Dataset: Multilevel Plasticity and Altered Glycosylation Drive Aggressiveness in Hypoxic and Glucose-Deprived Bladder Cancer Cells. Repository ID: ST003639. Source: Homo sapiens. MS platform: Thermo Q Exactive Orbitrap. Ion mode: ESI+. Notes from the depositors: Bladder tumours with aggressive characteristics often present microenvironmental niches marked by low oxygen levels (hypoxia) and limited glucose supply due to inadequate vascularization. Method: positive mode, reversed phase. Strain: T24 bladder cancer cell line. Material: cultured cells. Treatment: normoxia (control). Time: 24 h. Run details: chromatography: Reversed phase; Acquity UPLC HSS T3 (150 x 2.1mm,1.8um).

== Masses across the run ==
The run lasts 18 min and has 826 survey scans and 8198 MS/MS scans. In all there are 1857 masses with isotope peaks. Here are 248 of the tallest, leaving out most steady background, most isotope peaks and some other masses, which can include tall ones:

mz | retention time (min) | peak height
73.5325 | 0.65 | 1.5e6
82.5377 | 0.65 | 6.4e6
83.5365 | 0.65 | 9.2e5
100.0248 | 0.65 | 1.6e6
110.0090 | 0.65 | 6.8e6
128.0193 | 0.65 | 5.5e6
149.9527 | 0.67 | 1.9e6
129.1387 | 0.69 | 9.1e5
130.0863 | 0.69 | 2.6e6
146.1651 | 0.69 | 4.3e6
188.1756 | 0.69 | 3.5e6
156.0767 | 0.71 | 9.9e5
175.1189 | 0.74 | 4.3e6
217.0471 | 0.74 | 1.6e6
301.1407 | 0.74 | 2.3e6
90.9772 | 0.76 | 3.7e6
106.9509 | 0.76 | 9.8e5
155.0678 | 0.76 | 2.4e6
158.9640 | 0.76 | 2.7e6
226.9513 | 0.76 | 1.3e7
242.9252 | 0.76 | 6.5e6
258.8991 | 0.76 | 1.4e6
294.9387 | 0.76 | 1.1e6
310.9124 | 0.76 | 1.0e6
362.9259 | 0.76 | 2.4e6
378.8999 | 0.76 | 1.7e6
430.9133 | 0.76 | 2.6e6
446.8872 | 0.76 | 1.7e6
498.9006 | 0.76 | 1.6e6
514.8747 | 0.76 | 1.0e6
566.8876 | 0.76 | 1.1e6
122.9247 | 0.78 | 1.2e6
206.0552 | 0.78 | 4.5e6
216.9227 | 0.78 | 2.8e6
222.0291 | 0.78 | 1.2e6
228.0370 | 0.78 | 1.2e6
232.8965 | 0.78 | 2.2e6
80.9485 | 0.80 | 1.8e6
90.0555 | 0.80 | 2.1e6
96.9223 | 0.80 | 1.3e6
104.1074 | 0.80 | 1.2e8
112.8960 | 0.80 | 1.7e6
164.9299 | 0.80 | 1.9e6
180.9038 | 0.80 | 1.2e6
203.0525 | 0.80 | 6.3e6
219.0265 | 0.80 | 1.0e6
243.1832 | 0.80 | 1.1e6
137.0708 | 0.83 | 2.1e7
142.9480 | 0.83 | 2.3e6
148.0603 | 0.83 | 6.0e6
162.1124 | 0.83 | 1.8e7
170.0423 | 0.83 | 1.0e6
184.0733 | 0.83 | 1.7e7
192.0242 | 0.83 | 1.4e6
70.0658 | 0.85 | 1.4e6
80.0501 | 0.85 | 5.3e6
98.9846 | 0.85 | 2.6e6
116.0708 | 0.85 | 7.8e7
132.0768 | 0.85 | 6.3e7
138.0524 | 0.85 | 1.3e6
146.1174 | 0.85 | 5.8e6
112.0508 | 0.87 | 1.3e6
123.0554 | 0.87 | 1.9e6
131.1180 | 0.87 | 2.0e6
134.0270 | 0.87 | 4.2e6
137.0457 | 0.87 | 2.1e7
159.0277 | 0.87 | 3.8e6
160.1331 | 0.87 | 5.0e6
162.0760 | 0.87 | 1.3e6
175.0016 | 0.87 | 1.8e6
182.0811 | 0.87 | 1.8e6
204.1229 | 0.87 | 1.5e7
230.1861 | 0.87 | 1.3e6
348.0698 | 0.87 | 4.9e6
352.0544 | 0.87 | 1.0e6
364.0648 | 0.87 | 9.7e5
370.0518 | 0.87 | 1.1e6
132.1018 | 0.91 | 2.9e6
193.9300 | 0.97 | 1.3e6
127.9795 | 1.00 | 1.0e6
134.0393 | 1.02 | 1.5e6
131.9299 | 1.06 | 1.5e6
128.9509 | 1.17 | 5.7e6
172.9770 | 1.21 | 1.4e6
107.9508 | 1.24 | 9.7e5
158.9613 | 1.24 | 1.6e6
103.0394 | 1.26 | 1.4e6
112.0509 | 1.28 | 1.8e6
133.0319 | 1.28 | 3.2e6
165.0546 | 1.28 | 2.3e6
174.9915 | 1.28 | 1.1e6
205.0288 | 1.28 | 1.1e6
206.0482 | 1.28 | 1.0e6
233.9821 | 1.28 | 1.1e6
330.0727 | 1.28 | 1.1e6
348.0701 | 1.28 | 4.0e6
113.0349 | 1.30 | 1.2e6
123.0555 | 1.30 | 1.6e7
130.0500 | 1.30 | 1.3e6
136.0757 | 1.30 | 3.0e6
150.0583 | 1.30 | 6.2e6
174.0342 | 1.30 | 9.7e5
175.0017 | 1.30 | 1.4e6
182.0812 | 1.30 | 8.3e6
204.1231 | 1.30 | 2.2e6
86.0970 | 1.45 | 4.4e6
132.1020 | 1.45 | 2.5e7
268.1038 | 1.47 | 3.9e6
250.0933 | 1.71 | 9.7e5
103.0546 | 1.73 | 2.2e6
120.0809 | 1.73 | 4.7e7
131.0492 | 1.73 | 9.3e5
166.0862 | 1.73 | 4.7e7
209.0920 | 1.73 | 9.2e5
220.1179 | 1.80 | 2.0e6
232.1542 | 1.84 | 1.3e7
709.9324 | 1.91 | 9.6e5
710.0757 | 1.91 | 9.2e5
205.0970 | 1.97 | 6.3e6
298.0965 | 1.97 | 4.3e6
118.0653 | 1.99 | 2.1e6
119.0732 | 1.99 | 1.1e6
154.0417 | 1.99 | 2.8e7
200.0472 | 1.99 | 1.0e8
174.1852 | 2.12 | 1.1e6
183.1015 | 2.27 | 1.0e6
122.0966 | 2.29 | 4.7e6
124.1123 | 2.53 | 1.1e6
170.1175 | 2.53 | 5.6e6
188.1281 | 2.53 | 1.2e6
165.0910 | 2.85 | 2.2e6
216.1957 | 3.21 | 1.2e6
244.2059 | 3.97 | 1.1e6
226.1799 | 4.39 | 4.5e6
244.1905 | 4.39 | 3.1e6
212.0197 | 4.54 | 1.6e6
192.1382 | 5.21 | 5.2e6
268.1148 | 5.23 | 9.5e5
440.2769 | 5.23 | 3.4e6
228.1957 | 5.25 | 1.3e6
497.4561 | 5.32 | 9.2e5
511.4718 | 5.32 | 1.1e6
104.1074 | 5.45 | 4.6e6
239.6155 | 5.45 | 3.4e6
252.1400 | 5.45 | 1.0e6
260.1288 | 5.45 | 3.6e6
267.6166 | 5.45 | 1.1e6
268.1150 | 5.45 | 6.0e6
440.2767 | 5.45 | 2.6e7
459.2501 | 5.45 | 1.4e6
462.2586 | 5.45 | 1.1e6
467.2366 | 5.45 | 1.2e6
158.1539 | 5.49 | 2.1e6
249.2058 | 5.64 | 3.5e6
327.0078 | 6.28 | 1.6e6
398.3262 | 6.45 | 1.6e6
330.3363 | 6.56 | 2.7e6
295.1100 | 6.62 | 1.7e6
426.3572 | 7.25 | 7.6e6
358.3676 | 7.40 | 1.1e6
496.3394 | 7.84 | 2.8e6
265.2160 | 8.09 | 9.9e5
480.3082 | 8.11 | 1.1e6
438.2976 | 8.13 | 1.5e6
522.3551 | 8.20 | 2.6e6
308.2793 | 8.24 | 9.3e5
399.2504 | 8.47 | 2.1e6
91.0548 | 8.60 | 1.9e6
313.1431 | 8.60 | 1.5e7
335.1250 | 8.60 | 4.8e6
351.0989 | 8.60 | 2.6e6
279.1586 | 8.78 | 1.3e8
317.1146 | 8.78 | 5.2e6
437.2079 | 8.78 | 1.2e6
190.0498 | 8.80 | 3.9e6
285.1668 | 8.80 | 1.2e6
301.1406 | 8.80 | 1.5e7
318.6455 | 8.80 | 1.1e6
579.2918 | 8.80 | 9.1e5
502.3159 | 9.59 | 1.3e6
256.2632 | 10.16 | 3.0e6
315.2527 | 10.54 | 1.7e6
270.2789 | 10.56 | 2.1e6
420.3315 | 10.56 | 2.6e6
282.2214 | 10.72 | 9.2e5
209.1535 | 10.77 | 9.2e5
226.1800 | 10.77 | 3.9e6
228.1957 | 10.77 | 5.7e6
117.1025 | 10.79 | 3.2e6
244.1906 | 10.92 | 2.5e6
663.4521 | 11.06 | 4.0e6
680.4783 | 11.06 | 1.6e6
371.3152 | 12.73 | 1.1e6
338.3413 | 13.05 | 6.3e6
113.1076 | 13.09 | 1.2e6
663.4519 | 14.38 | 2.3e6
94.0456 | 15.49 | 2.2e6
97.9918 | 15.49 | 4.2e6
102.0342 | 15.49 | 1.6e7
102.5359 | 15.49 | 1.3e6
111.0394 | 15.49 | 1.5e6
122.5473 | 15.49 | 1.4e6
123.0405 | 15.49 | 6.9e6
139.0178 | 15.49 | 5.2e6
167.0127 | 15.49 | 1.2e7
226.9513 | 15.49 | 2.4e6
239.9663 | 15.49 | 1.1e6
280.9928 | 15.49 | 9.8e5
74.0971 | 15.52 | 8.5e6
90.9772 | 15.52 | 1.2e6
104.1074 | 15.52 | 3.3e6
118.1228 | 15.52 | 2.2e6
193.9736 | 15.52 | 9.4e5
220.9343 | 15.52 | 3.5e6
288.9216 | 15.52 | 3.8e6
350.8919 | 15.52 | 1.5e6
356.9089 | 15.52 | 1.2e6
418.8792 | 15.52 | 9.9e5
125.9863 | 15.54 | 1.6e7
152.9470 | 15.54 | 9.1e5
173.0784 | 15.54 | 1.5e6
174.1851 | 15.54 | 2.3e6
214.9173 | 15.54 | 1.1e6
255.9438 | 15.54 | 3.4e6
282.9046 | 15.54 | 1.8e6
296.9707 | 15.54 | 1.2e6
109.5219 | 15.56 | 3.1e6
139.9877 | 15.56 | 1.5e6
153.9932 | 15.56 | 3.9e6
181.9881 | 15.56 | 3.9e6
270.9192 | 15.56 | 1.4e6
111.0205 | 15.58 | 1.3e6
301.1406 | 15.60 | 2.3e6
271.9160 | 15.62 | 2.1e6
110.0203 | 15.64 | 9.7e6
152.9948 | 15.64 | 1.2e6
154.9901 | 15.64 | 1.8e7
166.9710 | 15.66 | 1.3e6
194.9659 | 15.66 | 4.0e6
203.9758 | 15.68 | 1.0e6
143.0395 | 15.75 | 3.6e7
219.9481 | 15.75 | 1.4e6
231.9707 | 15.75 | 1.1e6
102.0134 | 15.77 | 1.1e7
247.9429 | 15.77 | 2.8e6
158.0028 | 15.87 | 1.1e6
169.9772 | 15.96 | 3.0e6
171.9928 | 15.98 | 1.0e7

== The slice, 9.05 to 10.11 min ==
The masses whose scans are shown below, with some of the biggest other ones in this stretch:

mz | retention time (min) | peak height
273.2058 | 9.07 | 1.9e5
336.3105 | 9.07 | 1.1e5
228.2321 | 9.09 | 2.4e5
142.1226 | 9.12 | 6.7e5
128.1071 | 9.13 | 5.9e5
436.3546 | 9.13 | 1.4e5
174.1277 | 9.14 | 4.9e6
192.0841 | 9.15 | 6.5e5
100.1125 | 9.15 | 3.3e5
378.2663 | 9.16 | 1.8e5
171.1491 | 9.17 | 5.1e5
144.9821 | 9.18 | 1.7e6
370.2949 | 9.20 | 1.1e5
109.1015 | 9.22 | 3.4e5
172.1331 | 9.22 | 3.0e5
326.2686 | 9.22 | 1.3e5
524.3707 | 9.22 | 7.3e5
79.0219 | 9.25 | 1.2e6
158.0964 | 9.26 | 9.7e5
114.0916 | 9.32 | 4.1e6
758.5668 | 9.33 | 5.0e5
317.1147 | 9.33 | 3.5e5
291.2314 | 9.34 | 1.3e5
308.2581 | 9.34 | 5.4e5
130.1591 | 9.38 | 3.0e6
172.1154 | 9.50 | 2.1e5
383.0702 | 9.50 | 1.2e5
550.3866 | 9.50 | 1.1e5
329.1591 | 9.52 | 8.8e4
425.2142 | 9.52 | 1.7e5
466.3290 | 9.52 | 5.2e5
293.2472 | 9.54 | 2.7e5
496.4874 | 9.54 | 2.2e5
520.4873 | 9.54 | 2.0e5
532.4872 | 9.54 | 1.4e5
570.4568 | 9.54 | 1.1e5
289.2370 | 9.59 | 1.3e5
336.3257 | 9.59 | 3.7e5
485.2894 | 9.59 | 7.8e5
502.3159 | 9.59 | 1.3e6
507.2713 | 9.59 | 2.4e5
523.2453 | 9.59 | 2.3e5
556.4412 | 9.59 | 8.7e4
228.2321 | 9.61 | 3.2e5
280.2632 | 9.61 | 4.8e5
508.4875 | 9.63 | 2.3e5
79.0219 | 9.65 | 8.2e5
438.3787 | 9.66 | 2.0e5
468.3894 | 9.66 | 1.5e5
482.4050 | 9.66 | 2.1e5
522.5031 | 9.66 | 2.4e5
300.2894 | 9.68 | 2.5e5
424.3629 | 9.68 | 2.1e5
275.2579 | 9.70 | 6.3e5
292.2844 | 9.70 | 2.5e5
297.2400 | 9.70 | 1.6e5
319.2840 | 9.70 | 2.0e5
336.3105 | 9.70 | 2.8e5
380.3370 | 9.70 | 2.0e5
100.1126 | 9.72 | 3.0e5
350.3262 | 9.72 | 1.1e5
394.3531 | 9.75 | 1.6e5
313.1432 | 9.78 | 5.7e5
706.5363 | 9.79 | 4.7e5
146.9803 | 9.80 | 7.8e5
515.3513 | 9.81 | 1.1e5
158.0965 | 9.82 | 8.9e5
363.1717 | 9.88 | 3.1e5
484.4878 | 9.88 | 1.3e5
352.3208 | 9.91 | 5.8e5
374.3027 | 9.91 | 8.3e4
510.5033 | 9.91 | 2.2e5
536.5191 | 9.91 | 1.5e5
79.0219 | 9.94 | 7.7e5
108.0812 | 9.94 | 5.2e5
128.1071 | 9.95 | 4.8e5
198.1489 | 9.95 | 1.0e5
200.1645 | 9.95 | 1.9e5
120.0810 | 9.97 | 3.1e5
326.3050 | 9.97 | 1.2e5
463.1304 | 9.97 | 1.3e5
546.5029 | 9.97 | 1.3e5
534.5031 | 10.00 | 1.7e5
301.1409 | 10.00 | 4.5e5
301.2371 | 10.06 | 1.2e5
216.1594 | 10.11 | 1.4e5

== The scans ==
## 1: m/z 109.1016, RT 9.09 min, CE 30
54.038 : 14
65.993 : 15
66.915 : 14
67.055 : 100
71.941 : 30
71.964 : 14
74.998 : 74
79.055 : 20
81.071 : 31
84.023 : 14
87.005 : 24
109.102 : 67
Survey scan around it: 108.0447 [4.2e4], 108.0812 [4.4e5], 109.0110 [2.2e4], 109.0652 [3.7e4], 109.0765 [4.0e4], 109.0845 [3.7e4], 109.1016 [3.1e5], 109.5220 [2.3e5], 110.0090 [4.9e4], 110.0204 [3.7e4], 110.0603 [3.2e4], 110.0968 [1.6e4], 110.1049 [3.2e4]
Losses from the precursor: C2H4 to 81.071, C3H6 to 67.055. Tentative composition C8H13+. A better scan would help confirm this. The spectrum may be mixed.

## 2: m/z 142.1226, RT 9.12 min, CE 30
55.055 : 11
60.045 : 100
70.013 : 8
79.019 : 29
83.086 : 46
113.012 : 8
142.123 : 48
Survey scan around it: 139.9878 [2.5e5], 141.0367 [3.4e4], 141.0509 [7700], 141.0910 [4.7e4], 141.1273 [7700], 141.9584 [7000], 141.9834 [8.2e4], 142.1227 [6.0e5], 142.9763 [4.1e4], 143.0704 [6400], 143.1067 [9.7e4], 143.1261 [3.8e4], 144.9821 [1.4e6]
Tentatively N-Cyclohexylacetamide, CC(=O)NC1CCCCC1 (C8H15NO, [M+H]+). Confidence 0.60.
Structure candidates for C8H15NO [M+H]+, most likely first: N-Cyclohexylacetamide, CC(=O)NC1CCCCC1 (60%); something else (40%)

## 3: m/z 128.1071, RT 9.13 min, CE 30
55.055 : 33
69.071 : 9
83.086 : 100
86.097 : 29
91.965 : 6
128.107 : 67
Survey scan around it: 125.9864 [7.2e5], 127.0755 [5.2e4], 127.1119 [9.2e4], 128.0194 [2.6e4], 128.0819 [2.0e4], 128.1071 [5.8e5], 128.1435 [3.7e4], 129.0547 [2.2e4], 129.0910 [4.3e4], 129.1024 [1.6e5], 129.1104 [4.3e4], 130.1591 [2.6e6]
Losses from the precursor: C2H2O to 86.097, CH3NO to 83.086. Tentatively N-Cyclohexylformamide, O=CNC1CCCCC1 (C7H13NO, [M+H]+). Confidence 0.54.
Structure candidates for C7H13NO [M+H]+, most likely first: N-Cyclohexylformamide, O=CNC1CCCCC1 (54%); Cyclohexanecarboxamide, NC(=O)C1CCCCC1 (4%); something else (42%)

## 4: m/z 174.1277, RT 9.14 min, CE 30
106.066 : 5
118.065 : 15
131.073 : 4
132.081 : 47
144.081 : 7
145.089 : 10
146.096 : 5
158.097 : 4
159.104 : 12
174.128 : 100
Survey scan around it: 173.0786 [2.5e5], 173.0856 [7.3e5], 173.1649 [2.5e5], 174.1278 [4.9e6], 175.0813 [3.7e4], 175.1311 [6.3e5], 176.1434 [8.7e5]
Losses from the precursor: C3H6 to 132.081, C4H8 to 118.065. Likely 2,2,4-Trimethyl-1,2-dihydroquinoline, CC1=CC(C)(C)Nc2ccccc21 (C12H15N, [M+H]+). Confidence 0.88.
Structure candidates for C12H15N [M+H]+, most likely first: 2,2,4-Trimethyl-1,2-dihydroquinoline, CC1=CC(C)(C)Nc2ccccc21 (88%); something else (12%)

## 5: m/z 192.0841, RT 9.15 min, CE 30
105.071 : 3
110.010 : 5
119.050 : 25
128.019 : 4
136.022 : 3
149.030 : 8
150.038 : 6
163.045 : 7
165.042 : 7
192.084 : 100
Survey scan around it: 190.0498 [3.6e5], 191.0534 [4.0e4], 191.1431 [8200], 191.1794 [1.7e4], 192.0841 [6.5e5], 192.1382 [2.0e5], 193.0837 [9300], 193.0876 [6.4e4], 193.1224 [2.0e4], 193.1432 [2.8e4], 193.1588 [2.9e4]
Losses from the precursor: C3H6 to 150.038, C4H8 to 136.022. Composition C11H14NS+; not identified further. A better scan would help confirm this.

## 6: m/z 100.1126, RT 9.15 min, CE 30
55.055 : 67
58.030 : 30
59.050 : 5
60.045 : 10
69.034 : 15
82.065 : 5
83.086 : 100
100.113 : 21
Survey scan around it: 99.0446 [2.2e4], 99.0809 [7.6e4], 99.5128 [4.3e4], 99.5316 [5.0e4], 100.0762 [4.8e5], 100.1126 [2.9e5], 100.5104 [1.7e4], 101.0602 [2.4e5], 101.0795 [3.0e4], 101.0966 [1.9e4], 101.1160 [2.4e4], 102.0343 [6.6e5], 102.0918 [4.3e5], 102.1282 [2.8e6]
Composition C6H14N+; not identified further. Confidence 1.00. Class: Organonitrogen compounds.

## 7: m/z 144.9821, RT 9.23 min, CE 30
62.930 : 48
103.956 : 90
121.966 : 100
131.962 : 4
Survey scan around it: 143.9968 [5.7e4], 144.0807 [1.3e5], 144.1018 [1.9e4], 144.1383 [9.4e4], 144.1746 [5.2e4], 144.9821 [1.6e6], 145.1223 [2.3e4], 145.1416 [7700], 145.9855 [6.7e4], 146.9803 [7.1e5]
Reads as inorganic or metal-containing ion. Confidence 0.80.

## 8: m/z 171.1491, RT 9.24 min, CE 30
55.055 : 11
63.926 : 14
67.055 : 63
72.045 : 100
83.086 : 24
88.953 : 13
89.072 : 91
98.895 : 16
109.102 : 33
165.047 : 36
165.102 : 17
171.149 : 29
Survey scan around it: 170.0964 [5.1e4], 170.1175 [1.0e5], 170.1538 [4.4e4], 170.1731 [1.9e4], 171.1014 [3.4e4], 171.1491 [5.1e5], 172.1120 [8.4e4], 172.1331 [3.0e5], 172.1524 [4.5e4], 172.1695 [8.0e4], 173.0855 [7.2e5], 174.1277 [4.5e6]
Ion C9H19N2O+, likely [M+H]+ of C9H18N2O; structure open. Confidence 0.78.
Structure candidates for C9H18N2O [M+H]+, most likely first: 3-Cyclohexyl-1,1-dimethylurea, CN(C)C(=O)NC1CCCCC1 (17%); something else (83%)

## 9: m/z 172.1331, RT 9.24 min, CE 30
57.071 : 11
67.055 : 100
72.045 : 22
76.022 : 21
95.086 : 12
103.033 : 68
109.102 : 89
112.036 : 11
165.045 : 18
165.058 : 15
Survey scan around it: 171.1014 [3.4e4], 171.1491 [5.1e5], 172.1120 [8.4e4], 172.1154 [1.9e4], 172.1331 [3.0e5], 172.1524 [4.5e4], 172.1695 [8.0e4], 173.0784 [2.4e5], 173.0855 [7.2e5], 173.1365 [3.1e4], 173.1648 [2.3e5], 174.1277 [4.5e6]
Composition C9H18NO2+; not identified further. Confidence 1.00.
Structure candidates for C9H17NO2 [M+H]+, most likely first: gabapentin, NCC1(CC(=O)O)CCCCC1 (30%); something else (70%)

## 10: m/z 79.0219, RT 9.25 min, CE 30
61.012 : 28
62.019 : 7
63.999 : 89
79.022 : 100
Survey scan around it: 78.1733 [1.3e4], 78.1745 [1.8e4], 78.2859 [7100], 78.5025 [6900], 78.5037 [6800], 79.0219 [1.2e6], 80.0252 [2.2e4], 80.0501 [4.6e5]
Losses from the precursor: H2O to 61.012. Tentative composition C2H7OS+. Confidence 0.90.
Structure candidates for C2H6OS [M+H]+, most likely first: Dimethyl sulfoxide, C[S+](C)[O-] (41%); 2-Mercaptoethanol, OCCS (4%); something else (55%)

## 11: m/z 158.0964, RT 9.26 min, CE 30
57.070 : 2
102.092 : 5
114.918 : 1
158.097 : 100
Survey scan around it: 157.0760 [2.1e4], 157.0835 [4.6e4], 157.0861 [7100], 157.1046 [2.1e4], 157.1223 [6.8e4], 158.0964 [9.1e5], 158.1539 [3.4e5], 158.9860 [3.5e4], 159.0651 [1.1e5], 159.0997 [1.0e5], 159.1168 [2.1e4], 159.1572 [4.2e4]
Tentative composition C11H12N+. A better scan would help confirm this.

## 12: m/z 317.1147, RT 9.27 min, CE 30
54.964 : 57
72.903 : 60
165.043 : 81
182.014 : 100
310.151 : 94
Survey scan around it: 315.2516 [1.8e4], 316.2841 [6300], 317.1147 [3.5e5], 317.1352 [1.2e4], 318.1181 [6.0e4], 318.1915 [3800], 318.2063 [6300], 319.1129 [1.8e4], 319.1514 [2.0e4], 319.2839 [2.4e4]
Composition C16H22KO4+; not identified further. This ion alone may not settle the call. Much of the strong signal is not assigned to this ion.

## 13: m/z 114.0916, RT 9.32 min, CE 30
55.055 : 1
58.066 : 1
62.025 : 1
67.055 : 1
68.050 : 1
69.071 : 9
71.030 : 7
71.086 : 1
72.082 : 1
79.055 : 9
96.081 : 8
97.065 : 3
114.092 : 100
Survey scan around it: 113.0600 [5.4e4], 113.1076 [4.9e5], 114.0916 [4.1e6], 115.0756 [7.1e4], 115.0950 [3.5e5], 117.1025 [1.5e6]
[M+H]+, C6H11NO, O=C1CCCCCN1, Caprolactam [level 2] Ambiguous: Cyclohexanone oxime (ON=C1CCCCC1) fits too.

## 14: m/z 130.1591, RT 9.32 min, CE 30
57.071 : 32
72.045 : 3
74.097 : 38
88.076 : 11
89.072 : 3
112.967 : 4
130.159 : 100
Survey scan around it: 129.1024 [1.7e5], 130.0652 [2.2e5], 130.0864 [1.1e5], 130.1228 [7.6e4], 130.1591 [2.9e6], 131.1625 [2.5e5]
Composition C8H20N+; not identified further. Confidence 0.99. Class: Organonitrogen compounds.

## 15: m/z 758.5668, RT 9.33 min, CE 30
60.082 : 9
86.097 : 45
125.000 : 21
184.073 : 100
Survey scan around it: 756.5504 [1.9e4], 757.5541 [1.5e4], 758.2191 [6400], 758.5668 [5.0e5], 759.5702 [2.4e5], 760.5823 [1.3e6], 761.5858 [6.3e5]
Lipid: PC 34:2 (C42H80NO8P, [M+H]+).

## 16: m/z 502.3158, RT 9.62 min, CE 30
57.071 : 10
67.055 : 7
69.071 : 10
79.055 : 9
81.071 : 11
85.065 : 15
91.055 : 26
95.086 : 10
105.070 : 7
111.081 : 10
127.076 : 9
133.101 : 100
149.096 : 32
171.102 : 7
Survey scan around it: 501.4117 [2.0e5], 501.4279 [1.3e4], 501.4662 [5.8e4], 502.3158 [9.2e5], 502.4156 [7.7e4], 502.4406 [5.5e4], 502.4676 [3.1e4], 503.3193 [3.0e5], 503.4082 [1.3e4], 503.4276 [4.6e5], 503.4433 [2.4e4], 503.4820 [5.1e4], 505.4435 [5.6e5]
Likely CCCc1ccc(C2OC(C(O)CO)C3OC(c4ccc(CCC)cc4)OC(CCC)C3O2)cc1 (C29H40O6, [M+NH4]+). Confidence 0.79. Class: Benzene and substituted derivatives.
Structure candidates for C29H40O6 [M+NH4]+, most likely first: CCCc1ccc(C2OC(C(O)CO)C3OC(c4ccc(CCC)cc4)OC(CCC)C3O2)cc1 (79%); something else (21%)

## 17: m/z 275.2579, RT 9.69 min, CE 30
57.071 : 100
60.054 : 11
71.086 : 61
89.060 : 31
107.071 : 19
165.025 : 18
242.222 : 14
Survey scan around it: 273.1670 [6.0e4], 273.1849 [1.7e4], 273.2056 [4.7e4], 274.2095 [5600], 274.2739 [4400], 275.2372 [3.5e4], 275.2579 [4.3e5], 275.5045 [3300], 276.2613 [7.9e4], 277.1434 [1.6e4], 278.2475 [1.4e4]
Likely 2-(2-dodecoxyethoxy)ethanol, CCCCCCCCCCCCOCCOCCO or a close isomer (C16H34O3, [M+H]+). Confidence 0.74. Class: Organooxygen compounds.

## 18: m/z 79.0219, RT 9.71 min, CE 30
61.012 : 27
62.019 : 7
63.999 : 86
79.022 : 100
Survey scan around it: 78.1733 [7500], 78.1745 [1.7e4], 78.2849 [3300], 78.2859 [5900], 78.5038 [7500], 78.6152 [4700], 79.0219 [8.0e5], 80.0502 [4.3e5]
Losses from the precursor: H2O to 61.012. Tentative composition C2H7OS+. Confidence 0.90.
Structure candidates for C2H6OS [M+H]+, most likely first: Dimethyl sulfoxide, C[S+](C)[O-] (41%); 2-Mercaptoethanol, OCCS (4%); something else (55%)

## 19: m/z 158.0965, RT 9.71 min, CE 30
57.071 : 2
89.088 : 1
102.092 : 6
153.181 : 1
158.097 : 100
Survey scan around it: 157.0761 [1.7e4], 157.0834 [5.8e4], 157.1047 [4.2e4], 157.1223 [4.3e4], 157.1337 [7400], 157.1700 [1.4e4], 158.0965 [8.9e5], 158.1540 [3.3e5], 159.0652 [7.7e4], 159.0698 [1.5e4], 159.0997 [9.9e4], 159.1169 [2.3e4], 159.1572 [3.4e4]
Tentative composition C11H12N+. A better scan would help confirm this.

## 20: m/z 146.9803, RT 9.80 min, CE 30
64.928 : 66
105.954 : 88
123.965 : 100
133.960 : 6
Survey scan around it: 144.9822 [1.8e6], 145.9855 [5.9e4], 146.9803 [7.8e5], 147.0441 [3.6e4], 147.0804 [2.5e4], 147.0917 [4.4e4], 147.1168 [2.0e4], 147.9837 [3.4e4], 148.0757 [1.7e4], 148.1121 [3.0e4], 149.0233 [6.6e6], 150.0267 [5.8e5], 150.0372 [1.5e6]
Reads as inorganic or metal-containing ion. Confidence 0.80.

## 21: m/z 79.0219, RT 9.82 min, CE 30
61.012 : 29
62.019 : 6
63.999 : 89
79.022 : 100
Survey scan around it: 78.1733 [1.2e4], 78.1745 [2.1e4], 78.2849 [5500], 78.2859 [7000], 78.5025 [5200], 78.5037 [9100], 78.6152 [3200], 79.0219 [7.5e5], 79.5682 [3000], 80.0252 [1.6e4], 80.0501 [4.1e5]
Losses from the precursor: H2O to 61.012. Tentative composition C2H7OS+. Confidence 0.90.
Structure candidates for C2H6OS [M+H]+, most likely first: Dimethyl sulfoxide, C[S+](C)[O-] (41%); 2-Mercaptoethanol, OCCS (4%); something else (55%)

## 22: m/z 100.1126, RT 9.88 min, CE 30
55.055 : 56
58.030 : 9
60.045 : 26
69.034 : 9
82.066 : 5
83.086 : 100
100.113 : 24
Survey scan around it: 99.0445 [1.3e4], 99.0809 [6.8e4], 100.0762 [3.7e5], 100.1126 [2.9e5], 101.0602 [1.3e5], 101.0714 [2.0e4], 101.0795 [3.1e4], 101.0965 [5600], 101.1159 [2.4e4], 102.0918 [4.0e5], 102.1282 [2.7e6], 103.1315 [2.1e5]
Composition C6H14N+; not identified further. Confidence 1.00. Class: Organonitrogen compounds.

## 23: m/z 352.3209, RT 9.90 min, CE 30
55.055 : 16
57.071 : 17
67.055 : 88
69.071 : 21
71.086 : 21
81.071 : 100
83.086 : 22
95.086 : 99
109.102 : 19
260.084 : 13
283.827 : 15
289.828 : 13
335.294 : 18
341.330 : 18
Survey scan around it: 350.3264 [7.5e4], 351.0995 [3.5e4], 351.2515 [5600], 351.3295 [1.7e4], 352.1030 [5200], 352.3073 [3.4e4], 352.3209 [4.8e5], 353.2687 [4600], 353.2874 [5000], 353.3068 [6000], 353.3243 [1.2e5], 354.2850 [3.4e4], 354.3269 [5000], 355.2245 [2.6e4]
Composition C22H42NO2+; not identified further. Confidence 1.00.

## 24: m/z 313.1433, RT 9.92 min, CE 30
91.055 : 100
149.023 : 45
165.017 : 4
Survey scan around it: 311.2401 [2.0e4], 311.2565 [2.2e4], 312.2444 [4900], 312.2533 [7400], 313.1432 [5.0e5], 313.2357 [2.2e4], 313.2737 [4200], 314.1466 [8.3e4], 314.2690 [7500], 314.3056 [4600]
[M+H]+ of C19H20O4: Benzyl butyl phthalate, CCCCOC(=O)c1ccccc1C(=O)OCc1ccccc1, or an isomer much like it. Confidence 0.90. Class: Benzene and substituted derivatives.

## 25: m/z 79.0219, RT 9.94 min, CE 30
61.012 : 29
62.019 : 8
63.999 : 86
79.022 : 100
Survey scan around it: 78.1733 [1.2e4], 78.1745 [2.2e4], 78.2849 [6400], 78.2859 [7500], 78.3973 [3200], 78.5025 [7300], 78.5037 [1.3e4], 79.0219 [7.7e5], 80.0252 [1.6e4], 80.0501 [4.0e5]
Losses from the precursor: H2O to 61.012. Tentative composition C2H7OS+. Confidence 0.90.
Structure candidates for C2H6OS [M+H]+, most likely first: Dimethyl sulfoxide, C[S+](C)[O-] (41%); 2-Mercaptoethanol, OCCS (4%); something else (55%)

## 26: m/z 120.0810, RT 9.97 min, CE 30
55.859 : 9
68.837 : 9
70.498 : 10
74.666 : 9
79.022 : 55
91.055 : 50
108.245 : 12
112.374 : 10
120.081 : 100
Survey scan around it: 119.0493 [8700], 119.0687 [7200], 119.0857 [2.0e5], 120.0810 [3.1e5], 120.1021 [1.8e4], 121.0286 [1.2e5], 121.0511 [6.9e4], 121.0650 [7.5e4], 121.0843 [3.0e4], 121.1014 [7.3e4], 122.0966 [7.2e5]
Composition C8H10N+; not identified further. A better scan would help confirm this.

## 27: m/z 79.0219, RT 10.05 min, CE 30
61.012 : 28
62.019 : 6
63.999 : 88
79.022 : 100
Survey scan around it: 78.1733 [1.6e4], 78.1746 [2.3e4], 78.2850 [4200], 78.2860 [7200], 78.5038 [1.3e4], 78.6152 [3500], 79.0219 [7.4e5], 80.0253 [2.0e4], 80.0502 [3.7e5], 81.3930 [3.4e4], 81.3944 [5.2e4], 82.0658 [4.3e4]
Losses from the precursor: H2O to 61.012. Tentative composition C2H7OS+. Confidence 0.90.
Structure candidates for C2H6OS [M+H]+, most likely first: Dimethyl sulfoxide, C[S+](C)[O-] (41%); 2-Mercaptoethanol, OCCS (4%); something else (55%)

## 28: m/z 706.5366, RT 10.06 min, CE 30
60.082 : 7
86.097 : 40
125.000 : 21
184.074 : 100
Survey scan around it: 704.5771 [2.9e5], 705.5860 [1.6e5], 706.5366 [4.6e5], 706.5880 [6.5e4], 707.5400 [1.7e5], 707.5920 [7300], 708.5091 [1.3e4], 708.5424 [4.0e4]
phosphatidylcholine; PC 30:0; C38H76NO8P; [M+H]+.

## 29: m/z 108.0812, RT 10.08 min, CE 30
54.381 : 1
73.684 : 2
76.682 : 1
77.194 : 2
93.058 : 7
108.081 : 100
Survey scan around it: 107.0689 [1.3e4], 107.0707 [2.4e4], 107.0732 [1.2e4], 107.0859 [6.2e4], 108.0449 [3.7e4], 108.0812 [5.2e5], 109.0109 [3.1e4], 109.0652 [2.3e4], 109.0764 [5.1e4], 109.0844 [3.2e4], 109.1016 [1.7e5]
Ion C7H10N+, likely [M+H]+ of C7H9N; structure open. A better scan would help confirm this. Confidence 0.80.
Structure candidates for C7H9N [M+H]+, most likely first: 4-Methylaniline, Cc1ccc(N)cc1 (20%); N-Methylaniline, CNc1ccccc1 (7%); o-Toluidine, Cc1ccccc1N (5%); something else (68%)

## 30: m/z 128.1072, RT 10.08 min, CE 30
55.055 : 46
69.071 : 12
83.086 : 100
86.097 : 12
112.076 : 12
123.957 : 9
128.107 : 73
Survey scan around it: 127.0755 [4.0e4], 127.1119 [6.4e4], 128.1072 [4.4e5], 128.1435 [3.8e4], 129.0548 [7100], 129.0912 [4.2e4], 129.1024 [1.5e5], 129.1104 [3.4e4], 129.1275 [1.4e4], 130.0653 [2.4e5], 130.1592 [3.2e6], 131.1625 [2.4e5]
Losses from the precursor: C2H2O to 86.097, CH3NO to 83.086. Tentatively N-Cyclohexylformamide, O=CNC1CCCCC1 (C7H13NO, [M+H]+). Confidence 0.54.
Structure candidates for C7H13NO [M+H]+, most likely first: N-Cyclohexylformamide, O=CNC1CCCCC1 (54%); Cyclohexanecarboxamide, NC(=O)C1CCCCC1 (4%); something else (42%)

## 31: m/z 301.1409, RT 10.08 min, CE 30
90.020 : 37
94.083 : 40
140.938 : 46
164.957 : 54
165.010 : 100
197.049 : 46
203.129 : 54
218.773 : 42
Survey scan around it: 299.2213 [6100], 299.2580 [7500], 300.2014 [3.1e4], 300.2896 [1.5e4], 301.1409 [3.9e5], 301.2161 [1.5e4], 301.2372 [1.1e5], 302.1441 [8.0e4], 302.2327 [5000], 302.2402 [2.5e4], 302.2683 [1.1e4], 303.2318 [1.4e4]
Tentative composition C16H22NaO4+. A better scan would help confirm this. Much of the strong signal is not assigned to this ion.

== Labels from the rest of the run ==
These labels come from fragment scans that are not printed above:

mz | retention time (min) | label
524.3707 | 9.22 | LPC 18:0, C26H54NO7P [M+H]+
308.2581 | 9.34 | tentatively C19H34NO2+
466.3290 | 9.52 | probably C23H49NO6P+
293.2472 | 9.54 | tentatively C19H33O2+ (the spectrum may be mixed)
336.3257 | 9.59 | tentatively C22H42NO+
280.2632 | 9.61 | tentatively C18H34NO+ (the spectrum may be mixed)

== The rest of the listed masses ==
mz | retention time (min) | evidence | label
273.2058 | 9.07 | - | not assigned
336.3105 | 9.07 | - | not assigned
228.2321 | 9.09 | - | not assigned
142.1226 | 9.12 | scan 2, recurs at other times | tentatively N-Cyclohexylacetamide, C8H15NO [M+H]+, usually a lab contaminant (perhaps background, or a peak's tail)
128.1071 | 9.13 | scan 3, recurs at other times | tentatively N-Cyclohexylformamide, C7H13NO [M+H]+ (perhaps background, or a peak's tail)
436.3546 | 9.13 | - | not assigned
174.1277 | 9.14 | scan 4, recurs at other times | likely 2,2,4-Trimethyl-1,2-dihydroquinoline, C12H15N [M+H]+, usually a lab contaminant (perhaps background, or a peak's tail)
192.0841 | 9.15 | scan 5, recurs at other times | probably C11H14NS+ (perhaps background, or a peak's tail)
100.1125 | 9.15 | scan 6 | C6H14N+
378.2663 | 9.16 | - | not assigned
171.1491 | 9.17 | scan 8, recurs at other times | probably C9H18N2O [M+H]+ (perhaps background, or a peak's tail)
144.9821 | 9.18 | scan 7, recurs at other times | probably an inorganic or metal-containing ion (perhaps background, or a peak's tail)
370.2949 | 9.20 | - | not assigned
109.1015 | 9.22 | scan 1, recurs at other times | tentatively C8H13+ (the spectrum may be mixed) (perhaps background, or a peak's tail)
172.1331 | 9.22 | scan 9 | C9H18NO2+
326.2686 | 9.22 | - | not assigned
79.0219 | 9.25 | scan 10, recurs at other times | tentatively C2H7OS+ (perhaps background, or a peak's tail)
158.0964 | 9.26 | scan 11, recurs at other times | tentatively C11H12N+ (perhaps background, or a peak's tail)
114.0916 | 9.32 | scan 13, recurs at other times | putatively Caprolactam or an isomer, C6H11NO [M+H]+, usually a lab contaminant (perhaps background, or a peak's tail)
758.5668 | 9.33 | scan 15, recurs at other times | PC 34:2, C42H80NO8P [M+H]+ (perhaps background, or a peak's tail)
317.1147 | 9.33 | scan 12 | probably C16H22KO4+ (the spectrum may be mixed)
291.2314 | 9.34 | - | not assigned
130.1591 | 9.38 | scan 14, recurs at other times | C8H20N+ (perhaps background, or a peak's tail)
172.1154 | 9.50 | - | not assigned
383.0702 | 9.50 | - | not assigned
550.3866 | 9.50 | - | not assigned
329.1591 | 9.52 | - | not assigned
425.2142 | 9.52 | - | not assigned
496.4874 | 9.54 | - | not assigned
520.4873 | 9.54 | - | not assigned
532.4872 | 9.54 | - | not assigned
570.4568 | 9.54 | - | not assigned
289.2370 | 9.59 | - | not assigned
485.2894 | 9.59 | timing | probably [M+H]+ of the molecule that gives 502.3159 (C29H40O6)
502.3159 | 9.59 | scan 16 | likely CCCc1ccc(C2OC(C(O)CO)C3OC(c4ccc(CCC)cc4)OC(CCC)C3O2)cc1, C29H40O6 [M+NH4]+
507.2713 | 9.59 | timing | probably [M+Na]+ of the molecule that gives 502.3159 (C29H40O6)
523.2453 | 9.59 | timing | probably [M+K]+ of the molecule that gives 502.3159 (C29H40O6)
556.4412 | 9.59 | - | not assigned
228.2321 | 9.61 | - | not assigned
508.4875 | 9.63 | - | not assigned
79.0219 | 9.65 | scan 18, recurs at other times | tentatively C2H7OS+ (perhaps background, or a peak's tail)
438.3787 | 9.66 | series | likely an ethoxylated polymer, one of a series 44.026 Da apart in neutral mass
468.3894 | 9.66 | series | likely an ethoxylated polymer, one of a series 44.026 Da apart in neutral mass
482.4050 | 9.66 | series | likely an ethoxylated polymer, one of a series 44.026 Da apart in neutral mass
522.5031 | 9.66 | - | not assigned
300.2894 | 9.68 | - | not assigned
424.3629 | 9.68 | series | likely an ethoxylated polymer, one of a series 44.026 Da apart in neutral mass
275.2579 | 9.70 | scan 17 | likely 2-(2-dodecoxyethoxy)ethanol or an isomer, C16H34O3 [M+H]+, usually a lab contaminant
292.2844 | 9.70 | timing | probably [M+NH4]+ of the molecule that gives 275.2579 (likely 2-(2-dodecoxyethoxy)ethanol or an isomer), usually a lab contaminant
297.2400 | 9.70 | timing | probably [M+Na]+ of the molecule that gives 275.2579 (likely 2-(2-dodecoxyethoxy)ethanol or an isomer), usually a lab contaminant
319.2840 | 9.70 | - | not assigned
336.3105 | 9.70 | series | likely an ethoxylated polymer, one of a series 44.026 Da apart in neutral mass
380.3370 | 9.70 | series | likely an ethoxylated polymer, one of a series 44.026 Da apart in neutral mass
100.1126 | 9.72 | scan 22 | C6H14N+
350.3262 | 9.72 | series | likely an ethoxylated polymer, one of a series 44.026 Da apart in neutral mass
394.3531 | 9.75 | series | likely an ethoxylated polymer, one of a series 44.026 Da apart in neutral mass
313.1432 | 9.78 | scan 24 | Benzyl butyl phthalate or an isomer, C19H20O4 [M+H]+, usually a lab contaminant
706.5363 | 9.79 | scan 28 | PC 30:0, C38H76NO8P [M+H]+
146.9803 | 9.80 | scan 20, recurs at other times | probably an inorganic or metal-containing ion (perhaps background, or a peak's tail)
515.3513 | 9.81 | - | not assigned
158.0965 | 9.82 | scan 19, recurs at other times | tentatively C11H12N+ (perhaps background, or a peak's tail)
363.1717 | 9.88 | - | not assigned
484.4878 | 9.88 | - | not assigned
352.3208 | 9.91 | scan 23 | C22H42NO2+
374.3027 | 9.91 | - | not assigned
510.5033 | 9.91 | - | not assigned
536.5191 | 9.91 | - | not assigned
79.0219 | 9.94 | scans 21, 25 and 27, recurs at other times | tentatively C2H7OS+ (perhaps background, or a peak's tail)
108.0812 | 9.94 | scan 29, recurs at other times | probably C7H9N [M+H]+ (perhaps background, or a peak's tail)
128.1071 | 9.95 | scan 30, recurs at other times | tentatively N-Cyclohexylformamide, C7H13NO [M+H]+ (perhaps background, or a peak's tail)
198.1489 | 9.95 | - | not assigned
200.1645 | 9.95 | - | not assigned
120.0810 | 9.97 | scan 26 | probably C8H10N+
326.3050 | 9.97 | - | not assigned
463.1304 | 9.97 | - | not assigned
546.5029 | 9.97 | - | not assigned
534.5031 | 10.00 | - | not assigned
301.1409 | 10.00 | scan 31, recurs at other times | tentatively C16H22NaO4+ (the spectrum may be mixed) (perhaps background, or a peak's tail)
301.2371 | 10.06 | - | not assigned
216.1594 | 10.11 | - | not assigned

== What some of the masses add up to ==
- At 9.59 min, 4 masses probably come from one molecule, likely CCCc1ccc(C2OC(C(O)CO)C3OC(c4ccc(CCC)cc4)OC(CCC)C3O2)cc1 (C29H40O6): 502.3159 [M+NH4]+, 485.2894 [M+H]+, 507.2713 [M+Na]+ and 523.2453 [M+K]+.
- At 9.70 min, 3 masses probably come from one molecule, likely 2-(2-dodecoxyethoxy)ethanol or an isomer (C16H34O3), usually a lab contaminant: 275.2579 [M+H]+, 297.2400 [M+Na]+ and 292.2844 [M+NH4]+.